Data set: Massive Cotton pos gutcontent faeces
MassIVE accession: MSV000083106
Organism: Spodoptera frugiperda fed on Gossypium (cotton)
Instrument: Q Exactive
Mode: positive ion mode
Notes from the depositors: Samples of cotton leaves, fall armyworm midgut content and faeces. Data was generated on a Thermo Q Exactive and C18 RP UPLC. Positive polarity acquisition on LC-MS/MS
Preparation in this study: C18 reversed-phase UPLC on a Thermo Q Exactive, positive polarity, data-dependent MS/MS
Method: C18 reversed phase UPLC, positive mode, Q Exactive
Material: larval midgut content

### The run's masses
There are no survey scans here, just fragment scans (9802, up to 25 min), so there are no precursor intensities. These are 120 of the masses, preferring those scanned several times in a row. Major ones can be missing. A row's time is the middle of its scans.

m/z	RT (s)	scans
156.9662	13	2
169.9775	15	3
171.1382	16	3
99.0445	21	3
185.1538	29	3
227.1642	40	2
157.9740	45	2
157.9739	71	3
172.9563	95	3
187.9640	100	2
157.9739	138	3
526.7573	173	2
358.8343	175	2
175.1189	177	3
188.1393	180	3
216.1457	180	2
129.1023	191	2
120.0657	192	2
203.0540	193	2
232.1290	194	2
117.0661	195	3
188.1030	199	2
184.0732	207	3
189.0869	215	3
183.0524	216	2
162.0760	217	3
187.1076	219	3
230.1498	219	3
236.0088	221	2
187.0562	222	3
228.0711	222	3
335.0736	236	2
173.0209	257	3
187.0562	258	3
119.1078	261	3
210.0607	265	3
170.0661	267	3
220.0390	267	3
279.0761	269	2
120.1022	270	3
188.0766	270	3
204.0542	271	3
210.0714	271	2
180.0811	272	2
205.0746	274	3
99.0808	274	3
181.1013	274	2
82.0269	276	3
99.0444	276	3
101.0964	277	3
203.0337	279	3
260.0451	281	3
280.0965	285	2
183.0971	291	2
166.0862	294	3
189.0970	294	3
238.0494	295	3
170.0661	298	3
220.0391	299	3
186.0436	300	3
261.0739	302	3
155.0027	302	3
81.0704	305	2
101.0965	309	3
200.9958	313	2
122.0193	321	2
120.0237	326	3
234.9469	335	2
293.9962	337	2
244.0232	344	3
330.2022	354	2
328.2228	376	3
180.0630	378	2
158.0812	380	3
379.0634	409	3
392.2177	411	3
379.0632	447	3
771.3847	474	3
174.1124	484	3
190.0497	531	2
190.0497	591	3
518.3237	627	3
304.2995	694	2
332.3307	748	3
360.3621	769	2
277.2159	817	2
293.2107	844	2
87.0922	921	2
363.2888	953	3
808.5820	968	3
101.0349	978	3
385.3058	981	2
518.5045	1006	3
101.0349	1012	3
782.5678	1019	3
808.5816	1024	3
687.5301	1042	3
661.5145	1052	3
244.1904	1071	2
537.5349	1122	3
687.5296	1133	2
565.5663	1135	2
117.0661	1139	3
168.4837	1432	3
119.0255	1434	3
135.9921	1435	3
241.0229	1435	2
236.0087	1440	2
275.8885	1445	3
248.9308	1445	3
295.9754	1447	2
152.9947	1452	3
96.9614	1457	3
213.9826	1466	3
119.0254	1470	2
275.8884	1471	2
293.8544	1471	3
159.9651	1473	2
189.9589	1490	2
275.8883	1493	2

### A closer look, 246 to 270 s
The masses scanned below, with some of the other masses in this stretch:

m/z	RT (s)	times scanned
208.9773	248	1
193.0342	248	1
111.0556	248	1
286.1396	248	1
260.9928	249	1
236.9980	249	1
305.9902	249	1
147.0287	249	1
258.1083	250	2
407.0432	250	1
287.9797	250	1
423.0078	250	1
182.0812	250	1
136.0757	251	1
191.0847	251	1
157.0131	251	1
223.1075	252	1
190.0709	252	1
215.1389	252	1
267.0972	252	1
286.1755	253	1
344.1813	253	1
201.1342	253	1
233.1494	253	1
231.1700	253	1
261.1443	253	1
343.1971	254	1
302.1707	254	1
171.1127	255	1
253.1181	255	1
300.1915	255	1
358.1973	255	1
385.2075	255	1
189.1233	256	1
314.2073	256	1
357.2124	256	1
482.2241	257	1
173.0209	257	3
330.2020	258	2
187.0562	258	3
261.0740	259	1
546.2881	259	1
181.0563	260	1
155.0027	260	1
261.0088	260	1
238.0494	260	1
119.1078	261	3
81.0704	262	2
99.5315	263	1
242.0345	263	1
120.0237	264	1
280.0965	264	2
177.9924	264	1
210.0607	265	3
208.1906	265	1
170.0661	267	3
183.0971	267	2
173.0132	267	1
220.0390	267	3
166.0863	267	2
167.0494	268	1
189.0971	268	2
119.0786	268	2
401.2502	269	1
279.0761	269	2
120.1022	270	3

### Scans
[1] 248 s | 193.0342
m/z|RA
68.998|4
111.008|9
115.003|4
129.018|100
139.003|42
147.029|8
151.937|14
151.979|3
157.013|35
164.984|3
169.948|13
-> Neutral losses: H4O2 (two waters) to 157.013, CH2O2 (formic acid (or H2O + CO)) to 147.029. Neutral formula C6H8O7 ([M+H]+); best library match Citric acid, SMILES O=C(O)CC(O)(CC(=O)O)C(=O)O. Compound class: Organic acids and derivatives > Carboxylic acids and derivatives.

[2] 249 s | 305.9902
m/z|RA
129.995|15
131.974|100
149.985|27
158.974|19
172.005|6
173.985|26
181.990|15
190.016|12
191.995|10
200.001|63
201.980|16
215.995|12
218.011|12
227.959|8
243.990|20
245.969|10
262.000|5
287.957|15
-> Peaks explained: 243.990 C6H9NNaO4P2+, 218.011 C5H11NNaO3P2+, 201.980 C4H7NNaO3P2+. [M+Na]+ of C7H11NO7P2; best candidate, uncertain: Risedronate, O=P(O)(O)C(O)(Cc1cccnc1)P(=O)(O)O.
Candidates for C7H11NO7P2 [M+Na]+, with the chance of each:
- 0.56 Risedronate, O=P(O)(O)C(O)(Cc1cccnc1)P(=O)(O)O
- 0.44 other

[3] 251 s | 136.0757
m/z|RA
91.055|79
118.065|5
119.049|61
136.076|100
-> Assigned ions: 119.049 C8H7O+, 118.065 C8H8N+, 91.055 C7H7+. Composition C8H10NO+; not identified further. May be an in-source fragment.

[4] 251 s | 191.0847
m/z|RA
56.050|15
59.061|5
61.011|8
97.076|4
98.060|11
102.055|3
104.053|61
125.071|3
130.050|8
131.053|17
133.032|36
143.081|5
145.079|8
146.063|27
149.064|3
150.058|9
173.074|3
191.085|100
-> Assigned product ions: 146.063 C6H12NOS+, 133.032 C5H9O2S+, 104.053 C4H10NS+. Ion C7H15N2O2S+, likely [M+H]+ of C7H14N2O2S; structure open. Likely class: Carboxylic acids and derivatives.
Candidates for C7H14N2O2S [M+H]+, with the chance of each:
- 0.20 2-(1-aminoethylideneamino)-4-methylsulfanylbutanoic acid, CSCCC(N=C(C)N)C(=O)O
- 0.80 other

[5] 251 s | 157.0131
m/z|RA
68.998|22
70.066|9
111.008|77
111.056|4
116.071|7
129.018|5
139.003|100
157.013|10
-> Comes out with scan 1, and together they fit one molecule, C6H8O7, as [M+H]+ there and [M+H-2H2O]+ here. The ion is then C6H5O5+.

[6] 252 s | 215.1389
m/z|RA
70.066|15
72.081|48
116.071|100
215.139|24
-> Characteristic ions: 72.081 valine immonium. Level 2: Valylproline | C10H18N2O3 | [M+H]+ | CC(C)C(N)C(=O)N1CCCC1C(=O)O. (Organic acids and derivatives / Carboxylic acids and derivatives)

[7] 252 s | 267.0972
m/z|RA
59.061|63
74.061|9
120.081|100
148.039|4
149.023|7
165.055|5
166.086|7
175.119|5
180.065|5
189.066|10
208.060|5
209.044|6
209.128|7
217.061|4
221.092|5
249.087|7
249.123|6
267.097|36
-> Assigned ions: 249.087 C12H13N2O4+, 189.066 C10H9N2O2+, 166.086 C9H12NO2+, 120.081 C8H10N+, 74.061 C3H8NO+, 59.061 C2H7N2+. Composition C12H15N2O5+; not identified further.

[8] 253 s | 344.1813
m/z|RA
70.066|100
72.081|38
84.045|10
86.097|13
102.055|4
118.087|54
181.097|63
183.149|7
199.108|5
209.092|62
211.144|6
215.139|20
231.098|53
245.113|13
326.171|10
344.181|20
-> Peaks explained: 181.097 C9H13N2O2+, 70.066 C4H8N+. Ion C15H26N3O6+, likely [M+H]+ of C15H25N3O6; structure open.
Candidates for C15H25N3O6 [M+H]+, with the chance of each:
- 0.25 Glu-Pro-Val, CC(C)C(NC(=O)C1CCCN1C(=O)C(N)CCC(=O)O)C(=O)O
- 0.12 Glu-Val-Pro, CC(C)C(NC(=O)C(N)CCC(=O)O)C(=O)N1CCCC1C(=O)O
- 0.63 other

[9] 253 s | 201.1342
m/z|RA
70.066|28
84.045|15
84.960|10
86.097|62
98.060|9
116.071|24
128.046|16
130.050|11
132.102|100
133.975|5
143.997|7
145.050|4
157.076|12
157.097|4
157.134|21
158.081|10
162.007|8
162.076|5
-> Ion formula probably C8H17N4O2+. The call may need more than this one scan.

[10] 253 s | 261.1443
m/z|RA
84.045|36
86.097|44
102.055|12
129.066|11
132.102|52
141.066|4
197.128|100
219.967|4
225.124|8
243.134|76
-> Peaks explained: 243.134 C11H19N2O4+, 197.128 C10H17N2O2+, 132.102 C6H14NO2+, 102.055 C4H8NO2+, 86.097 C5H12N+, 84.045 C4H6NO+. Ion C11H21N2O5+, likely [M+H]+ of C11H20N2O5; structure open. Likely class: Carboxylic acids and derivatives.
Candidates for C11H20N2O5 [M+H]+, with the chance of each:
- 0.50 Glu-Leu, CC(C)CC(NC(=O)C(N)CCC(=O)O)C(=O)O
- 0.04 glutamylisoleucine, CCC(C)C(NC(=O)C(N)CCC(=O)O)C(=O)O
- 0.46 other

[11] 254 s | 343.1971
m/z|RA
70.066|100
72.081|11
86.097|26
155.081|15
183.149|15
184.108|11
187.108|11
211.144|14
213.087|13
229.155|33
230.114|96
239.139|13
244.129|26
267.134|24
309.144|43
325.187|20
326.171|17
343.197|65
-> Fragment formulas: 267.134 C13H19N2O4+, 244.129 C10H18N3O4+, 230.114 C9H16N3O4+, 229.155 C11H21N2O3+, 86.097 C5H12N+, 70.066 C4H8N+. Ion C15H27N4O5+, likely [M+H]+ of C15H26N4O5; structure open.
Candidates for C15H26N4O5 [M+H]+, with the chance of each:
- 0.09 Asn-Pro-Ile, CCC(C)C(NC(=O)C1CCCN1C(=O)C(N)CC(N)=O)C(=O)O
- 0.04 Asn-Pro-Leu, CC(C)CC(NC(=O)C1CCCN1C(=O)C(N)CC(N)=O)C(=O)O
- 0.87 other

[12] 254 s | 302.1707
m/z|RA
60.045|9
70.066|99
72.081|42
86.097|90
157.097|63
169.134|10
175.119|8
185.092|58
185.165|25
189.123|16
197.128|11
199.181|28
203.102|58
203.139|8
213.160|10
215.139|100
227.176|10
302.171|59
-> Fragments: 215.139 C10H19N2O3+, 203.102 C8H15N2O4+, 185.092 C8H13N2O3+, 157.097 C7H13N2O2+, 86.097 C5H12N+, 70.066 C4H8N+. Ion C13H24N3O5+, likely [M+H]+ of C13H23N3O5; structure open.

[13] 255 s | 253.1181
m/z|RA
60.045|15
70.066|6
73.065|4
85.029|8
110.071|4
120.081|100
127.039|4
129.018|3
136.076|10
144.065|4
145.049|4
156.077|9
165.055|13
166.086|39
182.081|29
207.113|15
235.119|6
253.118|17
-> Peaks explained: 207.113 C11H15N2O2+, 182.081 C9H12NO3+, 166.086 C9H12NO2+, 165.055 C9H9O3+, 120.081 C8H10N+, 60.045 C2H6NO+. Tentatively H-Phe-Ser-OH, NC(Cc1ccccc1)C(=O)NC(CO)C(=O)O or a related isomer (C12H16N2O4, [M+H]+). Likely class: Carboxylic acids and derivatives.

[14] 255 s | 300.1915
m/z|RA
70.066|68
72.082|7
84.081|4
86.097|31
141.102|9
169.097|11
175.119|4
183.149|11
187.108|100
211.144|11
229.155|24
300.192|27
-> Assigned ions: 187.108 C8H15N2O3+, 70.066 C4H8N+. Tentatively Ala-Pro-Ile, CCC(C)C(NC(=O)C1CCCN1C(=O)C(C)N)C(=O)O or a related isomer (C14H25N3O4, [M+H]+).

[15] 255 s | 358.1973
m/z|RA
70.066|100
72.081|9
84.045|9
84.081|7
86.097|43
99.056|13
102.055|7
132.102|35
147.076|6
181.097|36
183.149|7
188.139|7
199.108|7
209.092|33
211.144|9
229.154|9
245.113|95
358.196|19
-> Assigned product ions: 245.113 C10H17N2O5+, 209.092 C10H13N2O3+, 181.097 C9H13N2O2+, 132.102 C6H14NO2+, 86.097 C5H12N+, 70.066 C4H8N+. Ion C16H28N3O6+, likely [M+H]+ of C16H27N3O6; structure open.

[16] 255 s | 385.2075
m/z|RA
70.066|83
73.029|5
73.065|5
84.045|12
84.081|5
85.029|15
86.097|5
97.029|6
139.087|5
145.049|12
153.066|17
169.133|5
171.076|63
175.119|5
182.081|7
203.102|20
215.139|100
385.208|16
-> Peaks explained: 215.139 C10H19N2O3+, 203.102 C8H15N2O4+, 171.076 C7H11N2O3+, 70.066 C4H8N+. Ion formula probably C17H29N4O6+.

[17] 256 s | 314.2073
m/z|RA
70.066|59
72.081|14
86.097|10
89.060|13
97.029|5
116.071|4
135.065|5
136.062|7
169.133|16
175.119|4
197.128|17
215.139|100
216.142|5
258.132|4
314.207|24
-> Assigned product ions: 215.139 C10H19N2O3+, 70.066 C4H8N+. Tentatively Val-Pro-Val, CC(C)C(N)C(=O)N1CCCC1C(=O)NC(C(=O)O)C(C)C or a related isomer (C15H27N3O4, [M+H]+).

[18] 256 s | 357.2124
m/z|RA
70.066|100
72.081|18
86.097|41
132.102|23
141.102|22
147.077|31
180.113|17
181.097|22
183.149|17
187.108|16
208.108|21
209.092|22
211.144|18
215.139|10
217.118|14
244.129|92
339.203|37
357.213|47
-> Fragment formulas: 339.203 C16H27N4O4+, 244.129 C10H18N3O4+, 86.097 C5H12N+, 70.066 C4H8N+. Ion C16H29N4O5+, likely [M+H]+ of C16H28N4O5; structure open.
Candidates for C16H28N4O5 [M+H]+, with the chance of each:
- 0.10 Gln-Pro-Ile, CCC(C)C(NC(=O)C1CCCN1C(=O)C(N)CCC(N)=O)C(=O)O
- 0.06 Gln-Ile-Pro, CCC(C)C(NC(=O)C(N)CCC(N)=O)C(=O)N1CCCC1C(=O)O
- 0.84 other

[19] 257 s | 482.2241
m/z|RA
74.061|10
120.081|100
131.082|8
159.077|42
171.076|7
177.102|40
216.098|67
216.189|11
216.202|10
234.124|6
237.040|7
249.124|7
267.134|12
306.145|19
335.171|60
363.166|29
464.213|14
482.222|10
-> Small ions: 171.076 C7H11N2O3+, 159.077 C6H11N2O3+, 131.082 C5H11N2O2+, 120.081 C8H10N+, 74.061 C3H8NO+.

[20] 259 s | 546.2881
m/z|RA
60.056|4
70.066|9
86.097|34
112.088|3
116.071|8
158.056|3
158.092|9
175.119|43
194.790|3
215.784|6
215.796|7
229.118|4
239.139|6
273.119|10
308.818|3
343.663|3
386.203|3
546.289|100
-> Small ions: 158.092 C6H12N3O2+, 116.071 C5H10NO2+, 112.088 C5H10N3+, 86.097 C5H12N+, 70.066 C4H8N+.

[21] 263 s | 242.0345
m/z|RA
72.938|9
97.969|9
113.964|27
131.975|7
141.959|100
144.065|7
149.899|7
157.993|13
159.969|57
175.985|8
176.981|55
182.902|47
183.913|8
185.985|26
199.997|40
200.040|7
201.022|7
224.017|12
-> Reads as inorganic or metal-containing ion.

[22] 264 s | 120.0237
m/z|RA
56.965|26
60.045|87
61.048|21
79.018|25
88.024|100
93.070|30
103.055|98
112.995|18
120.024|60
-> Small ions: 60.045 C2H6NO+.

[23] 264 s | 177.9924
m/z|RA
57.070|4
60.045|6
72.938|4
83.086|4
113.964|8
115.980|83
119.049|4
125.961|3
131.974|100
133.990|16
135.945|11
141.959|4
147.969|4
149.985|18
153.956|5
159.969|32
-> Reads as inorganic or metal-containing ion.

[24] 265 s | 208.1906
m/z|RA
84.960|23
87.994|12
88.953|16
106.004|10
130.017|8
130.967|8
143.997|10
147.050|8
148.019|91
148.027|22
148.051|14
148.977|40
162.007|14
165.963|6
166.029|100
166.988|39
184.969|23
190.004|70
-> Reads as inorganic or metal-containing ion. A better scan would help confirm this.

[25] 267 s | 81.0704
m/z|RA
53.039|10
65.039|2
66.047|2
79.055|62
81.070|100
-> Losses from the precursor: C2H4 to 53.039. Small ions: 79.055 C6H7+.

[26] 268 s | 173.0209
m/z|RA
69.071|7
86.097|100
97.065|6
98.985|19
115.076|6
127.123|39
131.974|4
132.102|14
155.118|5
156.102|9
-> No confident match or formula.

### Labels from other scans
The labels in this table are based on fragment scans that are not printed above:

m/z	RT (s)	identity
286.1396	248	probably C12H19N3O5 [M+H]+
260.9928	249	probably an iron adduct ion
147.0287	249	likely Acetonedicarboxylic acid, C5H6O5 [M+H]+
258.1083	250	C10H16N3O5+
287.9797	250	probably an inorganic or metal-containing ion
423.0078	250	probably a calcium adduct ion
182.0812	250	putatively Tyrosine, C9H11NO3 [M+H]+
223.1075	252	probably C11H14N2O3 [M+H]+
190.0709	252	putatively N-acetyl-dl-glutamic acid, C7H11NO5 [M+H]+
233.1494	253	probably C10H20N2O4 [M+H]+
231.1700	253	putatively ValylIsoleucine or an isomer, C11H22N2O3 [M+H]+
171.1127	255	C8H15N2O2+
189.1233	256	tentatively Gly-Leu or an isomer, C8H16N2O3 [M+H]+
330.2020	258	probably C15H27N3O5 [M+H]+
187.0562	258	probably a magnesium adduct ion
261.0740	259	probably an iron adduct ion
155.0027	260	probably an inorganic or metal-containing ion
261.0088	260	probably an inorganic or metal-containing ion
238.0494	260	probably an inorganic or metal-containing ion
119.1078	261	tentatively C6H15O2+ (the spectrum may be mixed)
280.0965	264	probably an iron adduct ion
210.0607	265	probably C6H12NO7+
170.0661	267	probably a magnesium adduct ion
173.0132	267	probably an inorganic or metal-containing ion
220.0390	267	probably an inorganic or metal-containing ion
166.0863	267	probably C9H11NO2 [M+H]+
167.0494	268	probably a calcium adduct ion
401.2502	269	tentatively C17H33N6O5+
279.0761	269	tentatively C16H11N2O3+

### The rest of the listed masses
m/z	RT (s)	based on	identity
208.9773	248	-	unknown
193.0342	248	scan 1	putatively Citric acid, C6H8O7 [M+H]+
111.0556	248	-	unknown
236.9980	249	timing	probably [M+2Na-H]+ of the molecule that gives 193.0342 (putatively Citric acid)
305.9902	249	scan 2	tentatively Risedronate, C7H11NO7P2 [M+Na]+
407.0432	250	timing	probably [2M+Na]+ of the molecule that gives 193.0342 (putatively Citric acid)
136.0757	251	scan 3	C8H10NO+
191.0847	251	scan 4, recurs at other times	probably C7H14N2O2S [M+H]+ (perhaps background, or a peak's tail)
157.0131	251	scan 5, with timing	probably [M+H-2H2O]+ of the molecule that gives 193.0342 (putatively Citric acid)
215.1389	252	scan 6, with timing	putatively Valylproline, C10H18N2O3 [M+H]+, though it may just be [M+H-H2O]+ of the molecule that gives 233.1494 (C10H20N2O4)
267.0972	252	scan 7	C12H15N2O5+
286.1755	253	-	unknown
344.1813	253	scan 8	probably C15H25N3O6 [M+H]+
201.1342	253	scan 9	tentatively C8H17N4O2+
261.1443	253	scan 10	probably C11H20N2O5 [M+H]+
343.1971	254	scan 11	probably C15H26N4O5 [M+H]+
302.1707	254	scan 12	probably C13H23N3O5 [M+H]+
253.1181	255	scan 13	tentatively H-Phe-Ser-OH or an isomer, C12H16N2O4 [M+H]+
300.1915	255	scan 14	tentatively Ala-Pro-Ile or an isomer, C14H25N3O4 [M+H]+
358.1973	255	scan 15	probably C16H27N3O6 [M+H]+
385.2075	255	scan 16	tentatively C17H29N4O6+
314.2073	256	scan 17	tentatively Val-Pro-Val or an isomer, C15H27N3O4 [M+H]+
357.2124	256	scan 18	probably C16H28N4O5 [M+H]+
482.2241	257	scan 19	unknown
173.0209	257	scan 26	unknown
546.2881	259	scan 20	unknown
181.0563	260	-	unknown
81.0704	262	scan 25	unknown
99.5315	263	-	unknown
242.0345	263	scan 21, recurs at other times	probably an inorganic or metal-containing ion (perhaps background, or a peak's tail)
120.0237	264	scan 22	unknown
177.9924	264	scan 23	probably an inorganic or metal-containing ion
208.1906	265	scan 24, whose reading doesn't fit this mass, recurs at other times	unknown (perhaps background, or a peak's tail)
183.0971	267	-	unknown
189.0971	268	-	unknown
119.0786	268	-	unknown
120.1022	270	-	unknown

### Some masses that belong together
- At 248 s, 4 masses probably come from one molecule, putatively Citric acid (C6H8O7): 193.0342 [M+H]+, 157.0131 [M+H-2H2O]+, 236.9980 [M+2Na-H]+ and 407.0432 [2M+Na]+.